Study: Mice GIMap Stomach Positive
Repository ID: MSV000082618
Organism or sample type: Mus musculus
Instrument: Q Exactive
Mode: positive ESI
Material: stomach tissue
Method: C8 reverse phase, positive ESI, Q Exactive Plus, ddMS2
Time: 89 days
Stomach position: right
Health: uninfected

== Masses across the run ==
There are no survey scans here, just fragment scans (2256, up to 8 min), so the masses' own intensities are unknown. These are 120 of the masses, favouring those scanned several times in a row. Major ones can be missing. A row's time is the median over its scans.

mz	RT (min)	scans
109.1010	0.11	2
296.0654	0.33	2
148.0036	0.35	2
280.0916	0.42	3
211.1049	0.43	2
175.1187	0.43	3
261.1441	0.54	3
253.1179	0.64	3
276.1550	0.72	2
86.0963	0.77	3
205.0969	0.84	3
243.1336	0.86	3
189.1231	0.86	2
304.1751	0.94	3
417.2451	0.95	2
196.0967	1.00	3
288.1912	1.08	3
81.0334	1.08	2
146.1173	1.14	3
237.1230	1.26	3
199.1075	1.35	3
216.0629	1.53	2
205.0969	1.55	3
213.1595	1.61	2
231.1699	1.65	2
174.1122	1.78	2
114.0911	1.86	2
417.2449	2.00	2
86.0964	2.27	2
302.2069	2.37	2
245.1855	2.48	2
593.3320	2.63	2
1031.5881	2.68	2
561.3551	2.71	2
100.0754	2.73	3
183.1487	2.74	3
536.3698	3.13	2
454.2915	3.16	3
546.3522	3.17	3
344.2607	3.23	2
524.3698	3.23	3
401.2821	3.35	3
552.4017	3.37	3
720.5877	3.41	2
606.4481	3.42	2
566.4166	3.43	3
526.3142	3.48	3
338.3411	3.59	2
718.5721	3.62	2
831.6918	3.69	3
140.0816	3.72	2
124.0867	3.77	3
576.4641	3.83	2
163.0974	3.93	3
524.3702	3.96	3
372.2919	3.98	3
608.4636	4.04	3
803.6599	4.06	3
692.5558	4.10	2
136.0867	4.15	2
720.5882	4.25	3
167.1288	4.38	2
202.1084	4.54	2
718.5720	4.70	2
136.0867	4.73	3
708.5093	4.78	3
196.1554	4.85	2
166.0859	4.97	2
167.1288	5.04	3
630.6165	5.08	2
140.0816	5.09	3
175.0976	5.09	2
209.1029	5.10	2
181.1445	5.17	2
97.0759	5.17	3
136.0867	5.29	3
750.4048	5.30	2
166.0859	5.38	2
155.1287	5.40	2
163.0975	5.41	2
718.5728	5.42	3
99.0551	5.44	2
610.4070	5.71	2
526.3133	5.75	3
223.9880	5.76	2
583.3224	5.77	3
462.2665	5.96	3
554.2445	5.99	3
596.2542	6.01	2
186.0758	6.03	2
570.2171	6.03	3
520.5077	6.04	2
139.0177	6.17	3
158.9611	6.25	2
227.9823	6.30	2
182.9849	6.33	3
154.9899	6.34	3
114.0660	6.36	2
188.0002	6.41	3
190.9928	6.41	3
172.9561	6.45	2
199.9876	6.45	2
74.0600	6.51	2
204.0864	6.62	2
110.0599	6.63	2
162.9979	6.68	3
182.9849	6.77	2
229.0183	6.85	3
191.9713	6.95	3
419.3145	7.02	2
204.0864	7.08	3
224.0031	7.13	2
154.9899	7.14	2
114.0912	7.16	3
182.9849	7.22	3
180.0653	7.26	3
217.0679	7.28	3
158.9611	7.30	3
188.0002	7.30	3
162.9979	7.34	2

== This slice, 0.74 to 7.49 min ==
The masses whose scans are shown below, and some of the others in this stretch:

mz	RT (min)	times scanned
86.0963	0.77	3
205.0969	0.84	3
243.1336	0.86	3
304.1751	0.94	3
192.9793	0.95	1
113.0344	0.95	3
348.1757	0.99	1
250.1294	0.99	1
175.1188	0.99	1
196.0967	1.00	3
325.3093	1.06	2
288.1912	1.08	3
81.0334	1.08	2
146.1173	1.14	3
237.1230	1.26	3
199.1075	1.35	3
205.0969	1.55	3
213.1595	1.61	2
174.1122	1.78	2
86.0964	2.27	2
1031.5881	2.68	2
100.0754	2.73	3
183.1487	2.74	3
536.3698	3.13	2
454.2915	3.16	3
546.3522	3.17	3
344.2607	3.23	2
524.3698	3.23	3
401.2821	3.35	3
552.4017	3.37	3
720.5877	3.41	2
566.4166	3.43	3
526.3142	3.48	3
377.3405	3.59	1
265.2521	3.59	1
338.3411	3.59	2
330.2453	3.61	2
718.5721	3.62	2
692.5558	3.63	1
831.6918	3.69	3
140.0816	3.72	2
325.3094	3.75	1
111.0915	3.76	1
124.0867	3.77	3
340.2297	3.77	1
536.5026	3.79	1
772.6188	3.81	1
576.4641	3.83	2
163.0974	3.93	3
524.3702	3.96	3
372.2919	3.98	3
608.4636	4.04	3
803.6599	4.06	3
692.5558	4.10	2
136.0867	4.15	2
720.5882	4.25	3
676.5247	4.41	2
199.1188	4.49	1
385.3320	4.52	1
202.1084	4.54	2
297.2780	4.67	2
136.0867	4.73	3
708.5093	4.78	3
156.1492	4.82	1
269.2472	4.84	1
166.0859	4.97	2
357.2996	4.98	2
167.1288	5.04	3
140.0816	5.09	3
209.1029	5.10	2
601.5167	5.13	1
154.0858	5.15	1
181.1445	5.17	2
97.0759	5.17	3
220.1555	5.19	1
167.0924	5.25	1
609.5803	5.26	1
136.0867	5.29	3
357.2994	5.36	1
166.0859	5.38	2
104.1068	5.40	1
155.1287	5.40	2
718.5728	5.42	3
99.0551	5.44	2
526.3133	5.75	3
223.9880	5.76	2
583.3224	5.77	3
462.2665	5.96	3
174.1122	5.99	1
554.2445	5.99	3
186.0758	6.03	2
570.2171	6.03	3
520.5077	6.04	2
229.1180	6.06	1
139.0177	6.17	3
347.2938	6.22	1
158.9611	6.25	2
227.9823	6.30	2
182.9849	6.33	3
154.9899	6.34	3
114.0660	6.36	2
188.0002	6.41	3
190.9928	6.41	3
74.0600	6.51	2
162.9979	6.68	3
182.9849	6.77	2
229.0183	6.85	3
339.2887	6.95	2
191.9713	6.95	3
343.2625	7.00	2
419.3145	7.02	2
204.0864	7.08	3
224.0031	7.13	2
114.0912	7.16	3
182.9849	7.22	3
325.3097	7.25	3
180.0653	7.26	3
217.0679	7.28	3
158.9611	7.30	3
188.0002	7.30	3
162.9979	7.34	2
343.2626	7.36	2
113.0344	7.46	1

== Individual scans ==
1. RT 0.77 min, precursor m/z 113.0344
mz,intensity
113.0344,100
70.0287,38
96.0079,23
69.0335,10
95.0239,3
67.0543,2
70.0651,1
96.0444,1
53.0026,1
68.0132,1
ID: Tentatively Uracil, O=c1cc[nH]c(=O)[nH]1 or a related isomer (C4H4N2O2, [M+H]+). (p = 0.58).
Ranked candidates for C4H4N2O2 [M+H]+: 0.40 Uracil, O=c1cc[nH]c(=O)[nH]1 | 0.60 not listed
Peaks: m/z 70.0287 C3H4NO+ loss of HNCO | m/z 95.0239 C4H3N2O+ loss of H2O | m/z 96.0079 C4H2NO2+ loss of NH3 | m/z 113.0344 C4H5N2O2+ precursor

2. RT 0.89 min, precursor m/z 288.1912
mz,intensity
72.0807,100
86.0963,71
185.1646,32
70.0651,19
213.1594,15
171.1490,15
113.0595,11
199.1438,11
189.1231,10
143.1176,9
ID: Tentatively Ile-Val-Gly, CCC(C)C(N)C(=O)NC(C(=O)NCC(=O)O)C(C)C or a related isomer (C13H25N3O4, [M+H]+). (p = 0.51).
Ranked candidates for C13H25N3O4 [M+H]+: 0.43 Ile-Val-Gly, CCC(C)C(N)C(=O)NC(C(=O)NCC(=O)O)C(C)C | 0.04 Val-Ile-Gly, CCC(C)C(NC(=O)C(N)C(C)C)C(=O)NCC(=O)O | 0.53 not listed
Peaks: m/z 70.0651 C4H8N+ | m/z 72.0807 C4H10N+ | m/z 86.0963 C5H12N+ | m/z 113.0595 C6H9O2+ loss of C7H17N3O2 | m/z 143.1176 C7H15N2O+ loss of C6H11NO3 | m/z 171.1490 C9H19N2O+ loss of C4H7NO3 | m/z 185.1646 C10H21N2O+ loss of C3H5NO3 | m/z 189.1231 C8H17N2O3+ loss of C5H9NO | m/z 199.1438 C10H19N2O2+ loss of C3H7NO2 | m/z 213.1594 C11H21N2O2+ loss of C2H5NO2

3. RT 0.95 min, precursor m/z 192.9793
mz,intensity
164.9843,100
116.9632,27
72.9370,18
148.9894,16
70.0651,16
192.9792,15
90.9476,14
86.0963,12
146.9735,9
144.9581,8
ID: Probably not a sample metabolite as such: iron adduct ion, FeC4H9O5+. (p = 0.93)

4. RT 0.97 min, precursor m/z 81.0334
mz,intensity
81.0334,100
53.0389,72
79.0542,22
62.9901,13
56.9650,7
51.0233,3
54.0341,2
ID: Ion formula probably C5H5O+. (p = 0.80).
Ranked candidates: 0.24 Furfuryl alcohol, OCc1ccco1 as [M+H-H2O]+ | 0.05 cyclopent-2-yn-1-one, O=C1C#CCC1 as [M+H]+ | 0.71 not listed
Peaks: m/z 53.0389 C4H5+ loss of CO | m/z 81.0334 C5H5O+ precursor

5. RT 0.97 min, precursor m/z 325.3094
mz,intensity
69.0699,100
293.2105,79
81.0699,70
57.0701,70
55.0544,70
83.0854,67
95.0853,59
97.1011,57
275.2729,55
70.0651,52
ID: By mass alone: 97.1011 C7H13+, 95.0853 C7H11+, 83.0854 C6H11+, 81.0699 C6H9+, 70.0651 C4H8N+, 69.0699 C5H9+, 57.0701 C4H9+, 55.0544 C4H7+. Often a marker: 70.0651 (proline immonium); isomers are possible.

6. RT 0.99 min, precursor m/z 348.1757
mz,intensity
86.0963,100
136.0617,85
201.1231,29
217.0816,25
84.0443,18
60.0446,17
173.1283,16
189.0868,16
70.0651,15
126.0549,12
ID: Tentatively Ser-Glu-Ile, CCC(C)C(NC(=O)C(CCC(=O)O)NC(=O)C(N)CO)C(=O)O or a related isomer (C14H25N3O7, [M+H]+). (p = 0.52).
Ranked candidates for C14H25N3O7 [M+H]+: 0.15 Ser-Glu-Ile, CCC(C)C(NC(=O)C(CCC(=O)O)NC(=O)C(N)CO)C(=O)O | 0.85 not listed
Peaks: m/z 60.0446 C2H6NO+ | m/z 70.0651 C4H8N+ | m/z 84.0443 C4H6NO+ | m/z 86.0963 C5H12N+ | m/z 126.0549 C6H8NO2+ | m/z 173.1283 C8H17N2O2+ loss of C6H9NO5 | m/z 189.0868 C7H13N2O4+ loss of C7H13NO3 | m/z 201.1231 C9H17N2O3+ loss of C5H9NO4 | m/z 217.0816 C8H13N2O5+ loss of C6H13NO2

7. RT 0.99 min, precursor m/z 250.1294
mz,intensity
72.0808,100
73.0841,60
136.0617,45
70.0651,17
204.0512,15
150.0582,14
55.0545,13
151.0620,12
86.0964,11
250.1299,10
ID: By mass alone: 136.0617 C5H6N5+, 86.0964 C5H12N+, 72.0808 C4H10N+, 70.0651 C4H8N+, 55.0545 C4H7+. Often a marker: 136.0617 (protonated adenine), 70.0651 (proline immonium); isomers are possible.

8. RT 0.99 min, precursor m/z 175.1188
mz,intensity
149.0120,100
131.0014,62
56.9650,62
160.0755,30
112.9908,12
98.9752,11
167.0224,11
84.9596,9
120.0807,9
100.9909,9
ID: Composition C6H15N4O2+; not identified further. A better scan would help confirm this. Much of the strong signal is not assigned to this ion.

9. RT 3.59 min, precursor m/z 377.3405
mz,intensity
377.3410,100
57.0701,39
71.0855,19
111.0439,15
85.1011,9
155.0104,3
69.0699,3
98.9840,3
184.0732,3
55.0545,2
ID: Composition C25H45O2+; not identified further. (p = 1.00).
Peaks: m/z 55.0545 C4H7+ | m/z 57.0701 C4H9+ | m/z 69.0699 C5H9+ | m/z 71.0855 C5H11+ | m/z 85.1011 C6H13+ | m/z 111.0439 C6H7O2+ | m/z 377.3410 C25H45O2+ precursor

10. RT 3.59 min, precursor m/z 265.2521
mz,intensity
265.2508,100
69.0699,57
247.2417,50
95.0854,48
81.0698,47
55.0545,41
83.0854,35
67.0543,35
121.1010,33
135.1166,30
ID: Composition C18H33O+; not identified further. (p = 1.00). Class: Fatty Acyls.
Peaks: m/z 55.0545 C4H7+ | m/z 67.0543 C5H7+ loss of C13H26O | m/z 69.0699 C5H9+ loss of C13H24O | m/z 81.0698 C6H9+ loss of C12H24O | m/z 83.0854 C6H11+ loss of C12H22O | m/z 95.0854 C7H11+ loss of C11H22O | m/z 121.1010 C9H13+ loss of C9H20O | m/z 135.1166 C10H15+ loss of C8H18O | m/z 247.2417 C18H31+ loss of H2O | m/z 265.2508 C18H33O+ precursor

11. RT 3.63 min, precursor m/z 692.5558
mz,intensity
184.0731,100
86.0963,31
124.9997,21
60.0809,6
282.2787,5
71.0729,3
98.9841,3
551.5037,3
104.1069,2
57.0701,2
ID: Lipid: PC O-30:0 (C38H78NO7P, [M+H]+). Sum composition; the individual chains are not resolved.
Peaks: m/z 60.0809 C3H10N+ | m/z 86.0963 C5H12N+ | m/z 124.9997 C2H6O4P+ | m/z 184.0731 C5H15NO4P+ | m/z 282.2787 C18H36NO+

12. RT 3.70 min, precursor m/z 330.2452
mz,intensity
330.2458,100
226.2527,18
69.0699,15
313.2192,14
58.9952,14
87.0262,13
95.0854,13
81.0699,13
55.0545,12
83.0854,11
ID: Ion C18H36NO2S+, likely [M+H]+ of C18H35NO2S; structure open. (p = 0.96).
Ranked candidates for C18H35NO2S [M+H]+: 0.21 CCCCCCCCCCCCCCC1NC(C(=O)O)CS1 (in silico) | 0.79 not listed
Peaks: m/z 55.0545 C4H7+ | m/z 58.9952 C2H3S+ | m/z 69.0699 C5H9+ | m/z 81.0699 C6H9+ | m/z 83.0854 C6H11+ | m/z 87.0262 C4H7S+ | m/z 95.0854 C7H11+ | m/z 226.2527 C15H32N+ loss of C3H4O2S | m/z 313.2192 C18H33O2S+ loss of NH3 | m/z 330.2458 C18H36NO2S+ precursor

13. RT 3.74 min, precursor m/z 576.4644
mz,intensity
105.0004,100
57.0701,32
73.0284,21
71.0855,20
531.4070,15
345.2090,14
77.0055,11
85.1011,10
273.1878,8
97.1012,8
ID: Ion C32H66NO5S+, likely [M+NH4]+ of C32H62O5S; structure open. (p = 0.91). Class: Carboxylic acids and derivatives.
Ranked candidates for C32H62O5S [M+NH4]+: 0.20 CCCCCCCCCCCCCCOC(=O)CCS(=O)CCC(=O)OCCCCCCCCCCCC (in silico) | 0.80 not listed
Peaks: m/z 57.0701 C4H9+ | m/z 71.0855 C5H11+ | m/z 73.0284 C3H5O2+ | m/z 77.0055 C2H5OS+ | m/z 85.1011 C6H13+ | m/z 97.1012 C7H13+ | m/z 105.0004 C3H5O2S+ | m/z 273.1878 C15H29O2S+ | m/z 531.4070 C30H59O5S+ loss of C2H7N

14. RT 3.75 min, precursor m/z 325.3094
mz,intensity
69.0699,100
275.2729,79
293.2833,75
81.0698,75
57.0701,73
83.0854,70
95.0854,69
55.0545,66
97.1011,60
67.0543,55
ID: Composition C21H41O2+; not identified further. (p = 0.95).
Peaks: m/z 55.0545 C4H7+ | m/z 57.0701 C4H9+ | m/z 67.0543 C5H7+ | m/z 69.0699 C5H9+ | m/z 81.0698 C6H9+ | m/z 83.0854 C6H11+ | m/z 95.0854 C7H11+ | m/z 97.1011 C7H13+ | m/z 275.2729 C20H35+ | m/z 293.2833 C20H37O+ loss of CH4O

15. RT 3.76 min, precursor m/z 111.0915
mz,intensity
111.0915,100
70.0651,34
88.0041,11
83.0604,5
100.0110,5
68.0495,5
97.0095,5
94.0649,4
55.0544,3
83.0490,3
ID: Composition C6H11N2+; not identified further. (p = 1.00).
Peaks: m/z 55.0544 C4H7+ loss of C2H4N2 | m/z 68.0495 C4H6N+ loss of C2H5N | m/z 70.0651 C4H8N+ loss of C2H3N | m/z 83.0604 C4H7N2+ loss of C2H4 | m/z 94.0649 C6H8N+ loss of NH3 | m/z 111.0915 C6H11N2+ precursor

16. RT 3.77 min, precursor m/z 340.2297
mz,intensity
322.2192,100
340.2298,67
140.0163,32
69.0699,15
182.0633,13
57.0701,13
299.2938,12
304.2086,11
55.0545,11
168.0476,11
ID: Ion C19H34NO2S+, likely [M+H]+ of C19H33NO2S; structure open. (p = 0.98).
Peaks: m/z 55.0545 C4H7+ | m/z 57.0701 C4H9+ | m/z 69.0699 C5H9+ | m/z 140.0163 C6H6NOS+ | m/z 168.0476 C8H10NOS+ loss of C11H24O | m/z 182.0633 C9H12NOS+ loss of C10H22O | m/z 304.2086 C19H30NS+ loss of 2 H2O | m/z 322.2192 C19H32NOS+ loss of H2O | m/z 340.2298 C19H34NO2S+ precursor

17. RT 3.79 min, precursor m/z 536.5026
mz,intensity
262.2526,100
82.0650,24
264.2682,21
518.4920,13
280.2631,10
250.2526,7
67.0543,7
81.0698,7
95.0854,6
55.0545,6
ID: Ion C34H66NO3+, likely [M+H]+ of C34H65NO3; structure open. (p = 0.98). Class: Sphingolipids.
Peaks: m/z 55.0545 C4H7+ | m/z 67.0543 C5H7+ | m/z 81.0698 C6H9+ | m/z 82.0650 C5H8N+ | m/z 95.0854 C7H11+ | m/z 250.2526 C17H32N+ | m/z 262.2526 C18H32N+ | m/z 264.2682 C18H34N+ | m/z 280.2631 C18H34NO+ | m/z 518.4920 C34H64NO2+ loss of H2O

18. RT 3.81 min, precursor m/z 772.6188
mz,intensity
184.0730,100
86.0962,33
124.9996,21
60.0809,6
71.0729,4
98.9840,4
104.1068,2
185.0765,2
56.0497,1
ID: Lipid: PC O-36:2 (C44H86NO7P, [M+H]+).
Peaks: m/z 60.0809 C3H10N+ | m/z 86.0962 C5H12N+ | m/z 124.9996 C2H6O4P+ | m/z 184.0730 C5H15NO4P+

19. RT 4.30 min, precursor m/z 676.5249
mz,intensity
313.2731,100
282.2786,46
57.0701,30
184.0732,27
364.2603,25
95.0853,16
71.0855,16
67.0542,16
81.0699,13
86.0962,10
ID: Ion C37H75NO7P+, likely [M+H]+ of C37H74NO7P; structure open. (p = 0.95).
Peaks: m/z 57.0701 C4H9+ | m/z 67.0542 C5H7+ | m/z 71.0855 C5H11+ | m/z 81.0699 C6H9+ | m/z 86.0962 C5H12N+ | m/z 95.0853 C7H11+ | m/z 184.0732 C5H15NO4P+ | m/z 282.2786 C18H36NO+ | m/z 313.2731 C19H37O3+ | m/z 364.2603 C18H39NO4P+

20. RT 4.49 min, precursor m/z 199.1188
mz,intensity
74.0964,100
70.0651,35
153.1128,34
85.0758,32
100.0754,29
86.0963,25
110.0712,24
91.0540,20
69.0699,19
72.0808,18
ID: Composition C8H15N4O2+; not identified further. (p = 0.98).
Peaks: m/z 69.0699 C5H9+ loss of C3H6N4O2 | m/z 70.0651 C4H8N+ loss of C4H7N3O2 | m/z 72.0808 C4H10N+ loss of C4H5N3O2 | m/z 74.0964 C4H12N+ loss of C4H3N3O2 | m/z 85.0758 C4H9N2+ loss of C4H6N2O2 | m/z 86.0963 C5H12N+ loss of C3H3N3O2 | m/z 100.0754 C5H10NO+ loss of C3H5N3O | m/z 110.0712 C5H8N3+ loss of C3H7NO2 | m/z 153.1128 C7H13N4+ loss of CH2O2

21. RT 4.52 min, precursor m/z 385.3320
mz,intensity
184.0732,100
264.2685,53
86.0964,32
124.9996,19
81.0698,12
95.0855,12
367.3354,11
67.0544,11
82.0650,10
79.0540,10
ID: By mass alone: 95.0855 C7H11+, 86.0964 C5H12N+, 82.0650 C5H8N+, 81.0698 C6H9+, 79.0540 C6H7+, 67.0544 C5H7+.

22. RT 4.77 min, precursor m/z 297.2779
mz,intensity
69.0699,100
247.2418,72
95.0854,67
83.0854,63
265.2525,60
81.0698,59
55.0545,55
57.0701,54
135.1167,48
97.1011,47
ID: A weak lead: FA 18:1 methyl ester, C19H36O2, [M+H]+. (p = 0.65).
Peaks: m/z 55.0545 C4H7+ | m/z 57.0701 C4H9+ | m/z 69.0699 C5H9+ | m/z 81.0698 C6H9+ | m/z 83.0854 C6H11+ | m/z 95.0854 C7H11+ | m/z 97.1011 C7H13+ | m/z 135.1167 C10H15+ | m/z 247.2418 C18H31+ | m/z 265.2525 C18H33O+ loss of CH4O

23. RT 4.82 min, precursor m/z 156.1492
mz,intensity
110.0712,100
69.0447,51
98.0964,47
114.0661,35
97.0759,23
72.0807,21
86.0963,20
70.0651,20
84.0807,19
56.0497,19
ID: Ion C8H18N3+, likely [M+H]+ of C8H17N3; structure open. (p = 0.79).
Peaks: m/z 56.0497 C3H6N+ loss of C5H12N2 | m/z 69.0447 C3H5N2+ loss of C5H13N | m/z 70.0651 C4H8N+ loss of C4H10N2 | m/z 72.0807 C4H10N+ loss of C4H8N2 | m/z 84.0807 C5H10N+ loss of C3H8N2 | m/z 86.0963 C5H12N+ loss of C3H6N2 | m/z 97.0759 C5H9N2+ loss of C3H9N | m/z 98.0964 C6H12N+ loss of C2H6N2

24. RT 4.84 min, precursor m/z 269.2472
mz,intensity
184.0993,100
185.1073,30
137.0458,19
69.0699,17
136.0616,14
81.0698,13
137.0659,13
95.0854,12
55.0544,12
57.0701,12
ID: Composition C17H33O2+; not identified further. Much of the strong signal is not assigned to this ion.

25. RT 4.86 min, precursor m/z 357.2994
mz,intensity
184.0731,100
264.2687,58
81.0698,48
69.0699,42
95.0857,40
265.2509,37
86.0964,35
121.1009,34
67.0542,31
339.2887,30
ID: Mass differences fit H2O to 339.2887. By mass alone: 121.1009 C9H13+, 95.0857 C7H11+, 86.0964 C5H12N+, 81.0698 C6H9+, 69.0699 C5H9+, 67.0542 C5H7+.

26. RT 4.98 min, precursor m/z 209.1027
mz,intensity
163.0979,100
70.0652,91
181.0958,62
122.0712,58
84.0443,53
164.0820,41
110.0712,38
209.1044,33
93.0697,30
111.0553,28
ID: Composition C9H13N4O2+; not identified further. (p = 0.99).
Ranked candidates for C9H14N4O3 [M+H-H2O]+: 0.22 Carnosine, NCCC(=O)NC(Cc1cnc[nH]1)C(=O)O | 0.78 not listed
Peaks: m/z 70.0652 C4H8N+ loss of C5H5N3O2 | m/z 84.0443 C4H6NO+ loss of C5H7N3O | m/z 93.0697 C7H9+ loss of C2H4N4O2 | m/z 110.0712 C5H8N3+ loss of C4H5NO2 | m/z 111.0553 C5H7N2O+ loss of C4H6N2O | m/z 122.0712 C6H8N3+ loss of C3H5NO2 | m/z 163.0979 C8H11N4+ loss of CH2O2 | m/z 164.0820 C8H10N3O+ loss of CH3NO | m/z 209.1044 C9H13N4O2+ precursor

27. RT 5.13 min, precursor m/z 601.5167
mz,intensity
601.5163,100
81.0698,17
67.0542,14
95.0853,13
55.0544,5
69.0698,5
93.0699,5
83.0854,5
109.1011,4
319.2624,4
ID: Ion C39H69O4+, likely [M+H-H2O]+ of C39H70O5; structure open. (p = 0.87).
Peaks: m/z 55.0544 C4H7+ | m/z 67.0542 C5H7+ | m/z 69.0698 C5H9+ | m/z 81.0698 C6H9+ | m/z 83.0854 C6H11+ | m/z 93.0699 C7H9+ | m/z 95.0853 C7H11+ | m/z 109.1011 C8H13+ | m/z 319.2624 C21H35O2+ | m/z 601.5163 C39H69O4+ precursor

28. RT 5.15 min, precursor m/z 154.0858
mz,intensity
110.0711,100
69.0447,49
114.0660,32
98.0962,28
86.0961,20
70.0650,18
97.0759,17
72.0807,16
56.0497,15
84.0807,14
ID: Ion formula probably C8H12NO2+.

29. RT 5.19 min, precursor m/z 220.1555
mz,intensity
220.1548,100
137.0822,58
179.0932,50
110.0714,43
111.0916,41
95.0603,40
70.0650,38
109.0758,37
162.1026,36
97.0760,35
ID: Composition C11H18N5+; not identified further. Another ion of the same compound would help confirm this. (p = 0.97).
Peaks: m/z 70.0650 C4H8N+ loss of C7H10N4 | m/z 95.0603 C5H7N2+ loss of C6H11N3 | m/z 97.0760 C5H9N2+ loss of C6H9N3 | m/z 109.0758 C6H9N2+ loss of C5H9N3 | m/z 110.0714 C5H8N3+ loss of C6H10N2 | m/z 111.0916 C6H11N2+ loss of C5H7N3 | m/z 137.0822 C6H9N4+ loss of C5H9N | m/z 162.1026 C9H12N3+ loss of C2H6N2 | m/z 220.1548 C11H18N5+ precursor

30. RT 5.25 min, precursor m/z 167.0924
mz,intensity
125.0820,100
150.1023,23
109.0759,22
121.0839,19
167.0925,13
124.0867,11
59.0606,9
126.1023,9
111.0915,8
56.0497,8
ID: Composition C7H11N4O+; not identified further. (p = 0.92). Class: Organonitrogen compounds.
Peaks: m/z 56.0497 C3H6N+ loss of C4H5N3O | m/z 59.0606 C2H7N2+ loss of C5H4N2O | m/z 109.0759 C6H9N2+ loss of CH2N2O | m/z 111.0915 C6H11N2+ loss of CN2O | m/z 124.0867 C6H10N3+ loss of HNCO | m/z 125.0820 C5H9N4+ loss of C2H2O | m/z 167.0925 C7H11N4O+ precursor

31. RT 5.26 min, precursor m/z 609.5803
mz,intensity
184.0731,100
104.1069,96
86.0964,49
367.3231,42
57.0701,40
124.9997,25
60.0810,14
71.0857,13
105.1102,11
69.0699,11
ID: By mass alone: 104.1069 C5H14NO+, 86.0964 C5H12N+, 71.0857 C5H11+, 69.0699 C5H9+, 60.0810 C3H10N+, 57.0701 C4H9+. Often a marker: 104.1069 (choline); isomers are possible.

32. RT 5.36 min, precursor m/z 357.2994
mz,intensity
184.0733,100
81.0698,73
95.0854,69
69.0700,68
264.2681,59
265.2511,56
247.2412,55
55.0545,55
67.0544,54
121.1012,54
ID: C21H41O4+ fits the precursor's mass; [M+H]+ of C21H40O4. Structure not assigned.
Peaks: m/z 55.0545 C4H7+ | m/z 67.0544 C5H7+ | m/z 69.0700 C5H9+ | m/z 81.0698 C6H9+ | m/z 95.0854 C7H11+ | m/z 121.1012 C9H13+ | m/z 247.2412 C18H31+

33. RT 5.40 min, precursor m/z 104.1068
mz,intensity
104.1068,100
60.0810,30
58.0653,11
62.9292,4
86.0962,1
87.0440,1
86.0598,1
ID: C5H14NO, seen as [M]+; assigned to Choline, C[N+](C)(C)CCO. (p = 0.92).
Ranked candidates for C5H14NO [M]+: 0.92 Choline, C[N+](C)(C)CCO | 0.08 not listed
Peaks: m/z 58.0653 C3H8N+ dimethyliminium | m/z 60.0810 C3H10N+ protonated trimethylamine | m/z 86.0962 C5H12N+ loss of H2O | m/z 104.1068 C5H14NO+ precursor

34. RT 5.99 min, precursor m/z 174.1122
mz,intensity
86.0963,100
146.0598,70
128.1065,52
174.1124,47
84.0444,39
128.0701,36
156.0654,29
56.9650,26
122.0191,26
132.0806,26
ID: Ion C8H16NO3+, likely [M+H]+ of C8H15NO3; structure open. (p = 0.93). Class: Carboxylic acids and derivatives.
Ranked candidates for C8H15NO3 [M+H]+: 0.21 N-acetyl-l-leucine, CC(=O)NC(CC(C)C)C(=O)O | 0.16 N-Acetyl-allo-isoleucine, CCC(C)C(NC(C)=O)C(=O)O | 0.05 N-acetyl-d-norleucine, CCCCC(NC(C)=O)C(=O)O | 0.58 not listed
Peaks: m/z 84.0444 C4H6NO+ loss of C4H10O2 | m/z 86.0963 C5H12N+ loss of C3H4O3 | m/z 128.0701 C6H10NO2+ loss of C2H6O | m/z 128.1065 C7H14NO+ loss of CH2O2 | m/z 174.1124 C8H16NO3+ precursor

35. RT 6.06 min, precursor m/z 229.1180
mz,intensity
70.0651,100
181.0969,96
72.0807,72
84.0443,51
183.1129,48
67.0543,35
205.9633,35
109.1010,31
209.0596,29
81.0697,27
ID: Ion C10H17N2O4+, likely [M+H]+ of C10H16N2O4; structure open. (p = 0.82).
Ranked candidates for C10H16N2O4 [M+H]+: 0.08 Pyroglutamylvaline, CC(C)C(NC(=O)C1CCC(=O)N1)C(=O)O | 0.05 3-(3,6-dioxo-5-propan-2-ylpiperazin-2-yl)propanoic acid, CC(C)C1NC(=O)C(CCC(=O)O)NC1=O | 0.87 not listed
Peaks: m/z 67.0543 C5H7+ loss of C5H10N2O4 | m/z 70.0651 C4H8N+ loss of C6H9NO4 | m/z 72.0807 C4H10N+ loss of C6H7NO4 | m/z 81.0697 C6H9+ loss of C4H8N2O4 | m/z 84.0443 C4H6NO+ loss of C6H11NO3 | m/z 109.1010 C8H13+ loss of C2H4N2O4 | m/z 181.0969 C9H13N2O2+ loss of CH4O2 | m/z 183.1129 C9H15N2O2+ loss of CH2O2

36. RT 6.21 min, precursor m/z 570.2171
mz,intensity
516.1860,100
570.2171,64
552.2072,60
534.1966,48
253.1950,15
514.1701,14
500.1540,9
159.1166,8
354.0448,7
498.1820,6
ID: The ion is best explained as C26H36NO13+.
Peaks: m/z 159.1166 C12H15+ | m/z 253.1950 C19H25+ | m/z 354.0448 C14H12NO10+ | m/z 500.1540 C25H26NO10+ | m/z 516.1860 C26H30NO10+ loss of 3 H2O | m/z 534.1966 C26H32NO11+ loss of 2 H2O | m/z 552.2072 C26H34NO12+ loss of H2O | m/z 570.2171 C26H36NO13+ precursor

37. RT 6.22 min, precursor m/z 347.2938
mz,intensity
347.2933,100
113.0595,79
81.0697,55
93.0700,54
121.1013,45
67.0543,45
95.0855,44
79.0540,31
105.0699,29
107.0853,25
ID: Composition C23H39O2+; not identified further. (p = 0.99).
Peaks: m/z 67.0543 C5H7+ | m/z 79.0540 C6H7+ | m/z 81.0697 C6H9+ | m/z 93.0700 C7H9+ | m/z 95.0855 C7H11+ | m/z 105.0699 C8H9+ | m/z 107.0853 C8H11+ | m/z 113.0595 C6H9O2+ | m/z 121.1013 C9H13+ | m/z 347.2933 C23H39O2+ precursor

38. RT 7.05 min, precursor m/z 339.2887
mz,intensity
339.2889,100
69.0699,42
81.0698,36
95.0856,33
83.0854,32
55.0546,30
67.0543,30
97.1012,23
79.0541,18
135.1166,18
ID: Precursor ion composition C21H39O3+; no structure assigned.
Peaks: m/z 55.0546 C4H7+ | m/z 67.0543 C5H7+ | m/z 69.0699 C5H9+ | m/z 79.0541 C6H7+ | m/z 81.0698 C6H9+ | m/z 83.0854 C6H11+ | m/z 95.0856 C7H11+ | m/z 97.1012 C7H13+ | m/z 135.1166 C10H15+ | m/z 339.2889 C21H39O3+ precursor

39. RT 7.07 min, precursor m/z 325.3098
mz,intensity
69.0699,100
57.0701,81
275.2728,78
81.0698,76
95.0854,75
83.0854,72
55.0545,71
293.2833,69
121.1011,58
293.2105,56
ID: Composition C21H41O2+; not identified further. (p = 0.95).
Peaks: m/z 55.0545 C4H7+ | m/z 57.0701 C4H9+ | m/z 69.0699 C5H9+ | m/z 81.0698 C6H9+ | m/z 83.0854 C6H11+ | m/z 95.0854 C7H11+ | m/z 121.1011 C9H13+ | m/z 275.2728 C20H35+ | m/z 293.2833 C20H37O+ loss of CH4O

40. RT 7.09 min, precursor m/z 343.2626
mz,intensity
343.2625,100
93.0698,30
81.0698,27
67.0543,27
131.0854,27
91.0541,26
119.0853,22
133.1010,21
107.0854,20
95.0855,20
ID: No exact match. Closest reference: 2-Androstenone, CC12CCC3C(CCC4CC=CCC43C)C1CCC2=O ([M+H]+ 273.2213), shifted by +70.0419 (+C4H6O). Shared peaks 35, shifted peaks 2. Ion C23H35O2+, neutral C23H34O2. The formula is firmer than the structure.
Peaks: m/z 67.0543 C5H7+ | m/z 81.0698 C6H9+ | m/z 91.0541 C7H7+ | m/z 93.0698 C7H9+ | m/z 95.0855 C7H11+ | m/z 107.0854 C8H11+ | m/z 119.0853 C9H11+ | m/z 131.0854 C10H11+ | m/z 133.1010 C10H13+ | m/z 343.2625 C23H35O2+ precursor

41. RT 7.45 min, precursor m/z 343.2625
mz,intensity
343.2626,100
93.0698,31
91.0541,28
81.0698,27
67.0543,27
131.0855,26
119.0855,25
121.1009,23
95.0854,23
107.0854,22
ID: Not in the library, but it fragments like 2-Androstenone (CC12CCC3C(CCC4CC=CCC43C)C1CCC2=O) offset by +70.0419 = +C4H6O. (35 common, 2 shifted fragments) That gives C23H34O2 ([M+H]+). The formula is firmer than the structure.
Peaks: m/z 67.0543 C5H7+ | m/z 81.0698 C6H9+ | m/z 91.0541 C7H7+ | m/z 93.0698 C7H9+ | m/z 95.0854 C7H11+ | m/z 107.0854 C8H11+ | m/z 119.0855 C9H11+ | m/z 121.1009 C9H13+ | m/z 131.0855 C10H11+ | m/z 343.2626 C23H35O2+ precursor

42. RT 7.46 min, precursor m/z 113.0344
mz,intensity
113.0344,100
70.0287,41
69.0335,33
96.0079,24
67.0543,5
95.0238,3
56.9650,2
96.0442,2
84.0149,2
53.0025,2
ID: Composition C4H5N2O2+; not identified further. (p = 1.00).
Peaks: m/z 53.0025 C3HO+ loss of CH4N2O | m/z 70.0287 C3H4NO+ loss of HNCO | m/z 95.0238 C4H3N2O+ loss of H2O | m/z 96.0079 C4H2NO2+ loss of NH3 | m/z 113.0344 C4H5N2O2+ precursor

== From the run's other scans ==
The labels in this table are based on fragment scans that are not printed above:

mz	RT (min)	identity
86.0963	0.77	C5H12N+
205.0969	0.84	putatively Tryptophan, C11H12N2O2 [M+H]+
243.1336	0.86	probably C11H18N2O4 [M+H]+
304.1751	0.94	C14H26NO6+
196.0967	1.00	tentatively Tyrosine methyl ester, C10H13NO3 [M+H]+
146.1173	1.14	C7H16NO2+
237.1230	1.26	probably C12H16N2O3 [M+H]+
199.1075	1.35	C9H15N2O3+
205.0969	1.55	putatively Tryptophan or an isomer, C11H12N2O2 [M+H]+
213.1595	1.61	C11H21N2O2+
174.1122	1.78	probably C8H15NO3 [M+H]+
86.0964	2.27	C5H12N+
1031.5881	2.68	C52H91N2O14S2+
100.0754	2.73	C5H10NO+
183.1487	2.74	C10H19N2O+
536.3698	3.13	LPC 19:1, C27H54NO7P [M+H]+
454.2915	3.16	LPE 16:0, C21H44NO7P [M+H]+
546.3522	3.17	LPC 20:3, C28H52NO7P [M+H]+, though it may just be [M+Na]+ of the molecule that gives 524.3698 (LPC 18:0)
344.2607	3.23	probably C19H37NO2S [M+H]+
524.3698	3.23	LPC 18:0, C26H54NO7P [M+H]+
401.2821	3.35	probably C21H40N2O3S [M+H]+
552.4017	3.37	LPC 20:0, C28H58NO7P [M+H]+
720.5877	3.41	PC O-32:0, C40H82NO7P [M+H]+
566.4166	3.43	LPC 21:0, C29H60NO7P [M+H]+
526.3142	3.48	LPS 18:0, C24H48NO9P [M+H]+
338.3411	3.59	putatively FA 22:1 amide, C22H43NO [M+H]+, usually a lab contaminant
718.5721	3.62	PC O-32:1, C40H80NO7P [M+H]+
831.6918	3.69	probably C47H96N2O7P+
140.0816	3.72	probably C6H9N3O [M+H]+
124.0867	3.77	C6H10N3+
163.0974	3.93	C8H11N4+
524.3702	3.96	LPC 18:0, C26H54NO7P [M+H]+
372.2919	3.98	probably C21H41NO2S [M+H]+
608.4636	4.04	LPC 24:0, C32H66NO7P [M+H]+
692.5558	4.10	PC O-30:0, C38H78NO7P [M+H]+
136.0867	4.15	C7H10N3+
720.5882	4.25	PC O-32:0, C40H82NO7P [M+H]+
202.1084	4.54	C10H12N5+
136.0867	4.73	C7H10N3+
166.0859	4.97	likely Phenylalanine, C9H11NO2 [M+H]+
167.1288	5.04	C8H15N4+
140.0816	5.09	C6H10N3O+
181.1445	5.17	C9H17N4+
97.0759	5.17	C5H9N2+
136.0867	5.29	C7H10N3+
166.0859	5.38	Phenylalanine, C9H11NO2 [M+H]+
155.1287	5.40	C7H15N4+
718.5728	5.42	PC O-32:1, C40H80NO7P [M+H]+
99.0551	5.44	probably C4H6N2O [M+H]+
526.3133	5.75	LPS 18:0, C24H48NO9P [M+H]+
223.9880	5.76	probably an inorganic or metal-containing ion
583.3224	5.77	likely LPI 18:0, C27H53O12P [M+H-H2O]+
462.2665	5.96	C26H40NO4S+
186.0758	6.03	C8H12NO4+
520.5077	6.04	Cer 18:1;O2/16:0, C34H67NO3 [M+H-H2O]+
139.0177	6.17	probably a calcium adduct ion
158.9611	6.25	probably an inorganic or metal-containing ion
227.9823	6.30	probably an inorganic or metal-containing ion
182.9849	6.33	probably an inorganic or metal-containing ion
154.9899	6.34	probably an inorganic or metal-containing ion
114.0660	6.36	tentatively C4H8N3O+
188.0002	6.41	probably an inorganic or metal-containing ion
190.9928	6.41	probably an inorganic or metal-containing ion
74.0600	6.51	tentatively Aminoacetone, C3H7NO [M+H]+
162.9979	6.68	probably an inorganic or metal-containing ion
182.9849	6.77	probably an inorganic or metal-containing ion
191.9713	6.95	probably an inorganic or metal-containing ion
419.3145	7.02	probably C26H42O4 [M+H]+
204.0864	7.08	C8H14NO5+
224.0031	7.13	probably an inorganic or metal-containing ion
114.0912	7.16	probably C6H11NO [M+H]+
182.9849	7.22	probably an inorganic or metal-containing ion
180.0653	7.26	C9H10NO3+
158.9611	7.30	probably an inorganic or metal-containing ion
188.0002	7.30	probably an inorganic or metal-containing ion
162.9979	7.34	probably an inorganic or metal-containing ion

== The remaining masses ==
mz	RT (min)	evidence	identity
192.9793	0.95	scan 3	probably an iron adduct ion
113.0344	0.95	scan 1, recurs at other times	tentatively Uracil or an isomer, C4H4N2O2 [M+H]+ (perhaps background, or a peak's tail)
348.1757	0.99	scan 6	tentatively Ser-Glu-Ile or an isomer, C14H25N3O7 [M+H]+
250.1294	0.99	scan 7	unknown
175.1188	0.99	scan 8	probably C6H15N4O2+ (the spectrum may be mixed)
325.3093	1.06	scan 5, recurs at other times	unknown (perhaps background, or a peak's tail)
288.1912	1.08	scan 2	tentatively Ile-Val-Gly or an isomer, C13H25N3O4 [M+H]+
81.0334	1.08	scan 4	tentatively C5H5O+
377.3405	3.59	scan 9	C25H45O2+
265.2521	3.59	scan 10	C18H33O+
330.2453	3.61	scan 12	probably C18H35NO2S [M+H]+
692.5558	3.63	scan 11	PC O-30:0, C38H78NO7P [M+H]+
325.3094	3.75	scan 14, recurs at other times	C21H41O2+ (perhaps background, or a peak's tail)
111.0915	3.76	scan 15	C6H11N2+
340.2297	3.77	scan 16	probably C19H33NO2S [M+H]+
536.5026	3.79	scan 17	probably C34H65NO3 [M+H]+
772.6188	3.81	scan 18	PC O-36:2, C44H86NO7P [M+H]+
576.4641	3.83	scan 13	probably C32H62O5S [M+NH4]+
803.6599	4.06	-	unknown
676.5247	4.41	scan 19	probably C37H74NO7P [M+H]+
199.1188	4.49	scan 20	C8H15N4O2+
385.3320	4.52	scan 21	unknown
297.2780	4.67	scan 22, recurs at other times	tentatively FA 18:1 methyl ester, C19H36O2 [M+H]+ (perhaps background, or a peak's tail)
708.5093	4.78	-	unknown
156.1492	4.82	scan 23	probably C8H17N3 [M+H]+
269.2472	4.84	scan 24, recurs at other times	probably C17H33O2+ (the spectrum may be mixed) (perhaps background, or a peak's tail)
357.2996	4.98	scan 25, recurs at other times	unknown (perhaps background, or a peak's tail)
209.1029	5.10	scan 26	C9H13N4O2+
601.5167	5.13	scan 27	probably C39H70O5 [M+H-H2O]+
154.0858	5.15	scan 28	tentatively C8H12NO2+
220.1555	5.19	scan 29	probably C11H18N5+
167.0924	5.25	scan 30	C7H11N4O+
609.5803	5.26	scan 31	unknown
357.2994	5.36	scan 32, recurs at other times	probably C21H40O4 [M+H]+ (perhaps background, or a peak's tail)
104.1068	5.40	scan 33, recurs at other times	Choline, C5H14NO [M]+ (perhaps background, or a peak's tail)
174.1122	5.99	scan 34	probably C8H15NO3 [M+H]+
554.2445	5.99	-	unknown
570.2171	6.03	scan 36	C26H36NO13+
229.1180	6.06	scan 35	probably C10H16N2O4 [M+H]+
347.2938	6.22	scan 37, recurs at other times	C23H39O2+ (perhaps background, or a peak's tail)
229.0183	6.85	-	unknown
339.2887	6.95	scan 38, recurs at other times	C21H39O3+ (perhaps background, or a peak's tail)
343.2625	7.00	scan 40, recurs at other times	probably C23H34O2 [M+H]+ (perhaps background, or a peak's tail)
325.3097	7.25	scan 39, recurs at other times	C21H41O2+ (perhaps background, or a peak's tail)
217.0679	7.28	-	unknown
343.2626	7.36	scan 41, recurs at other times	probably C23H34O2 [M+H]+ (perhaps background, or a peak's tail)
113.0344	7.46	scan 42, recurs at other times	C4H5N2O2+ (perhaps background, or a peak's tail)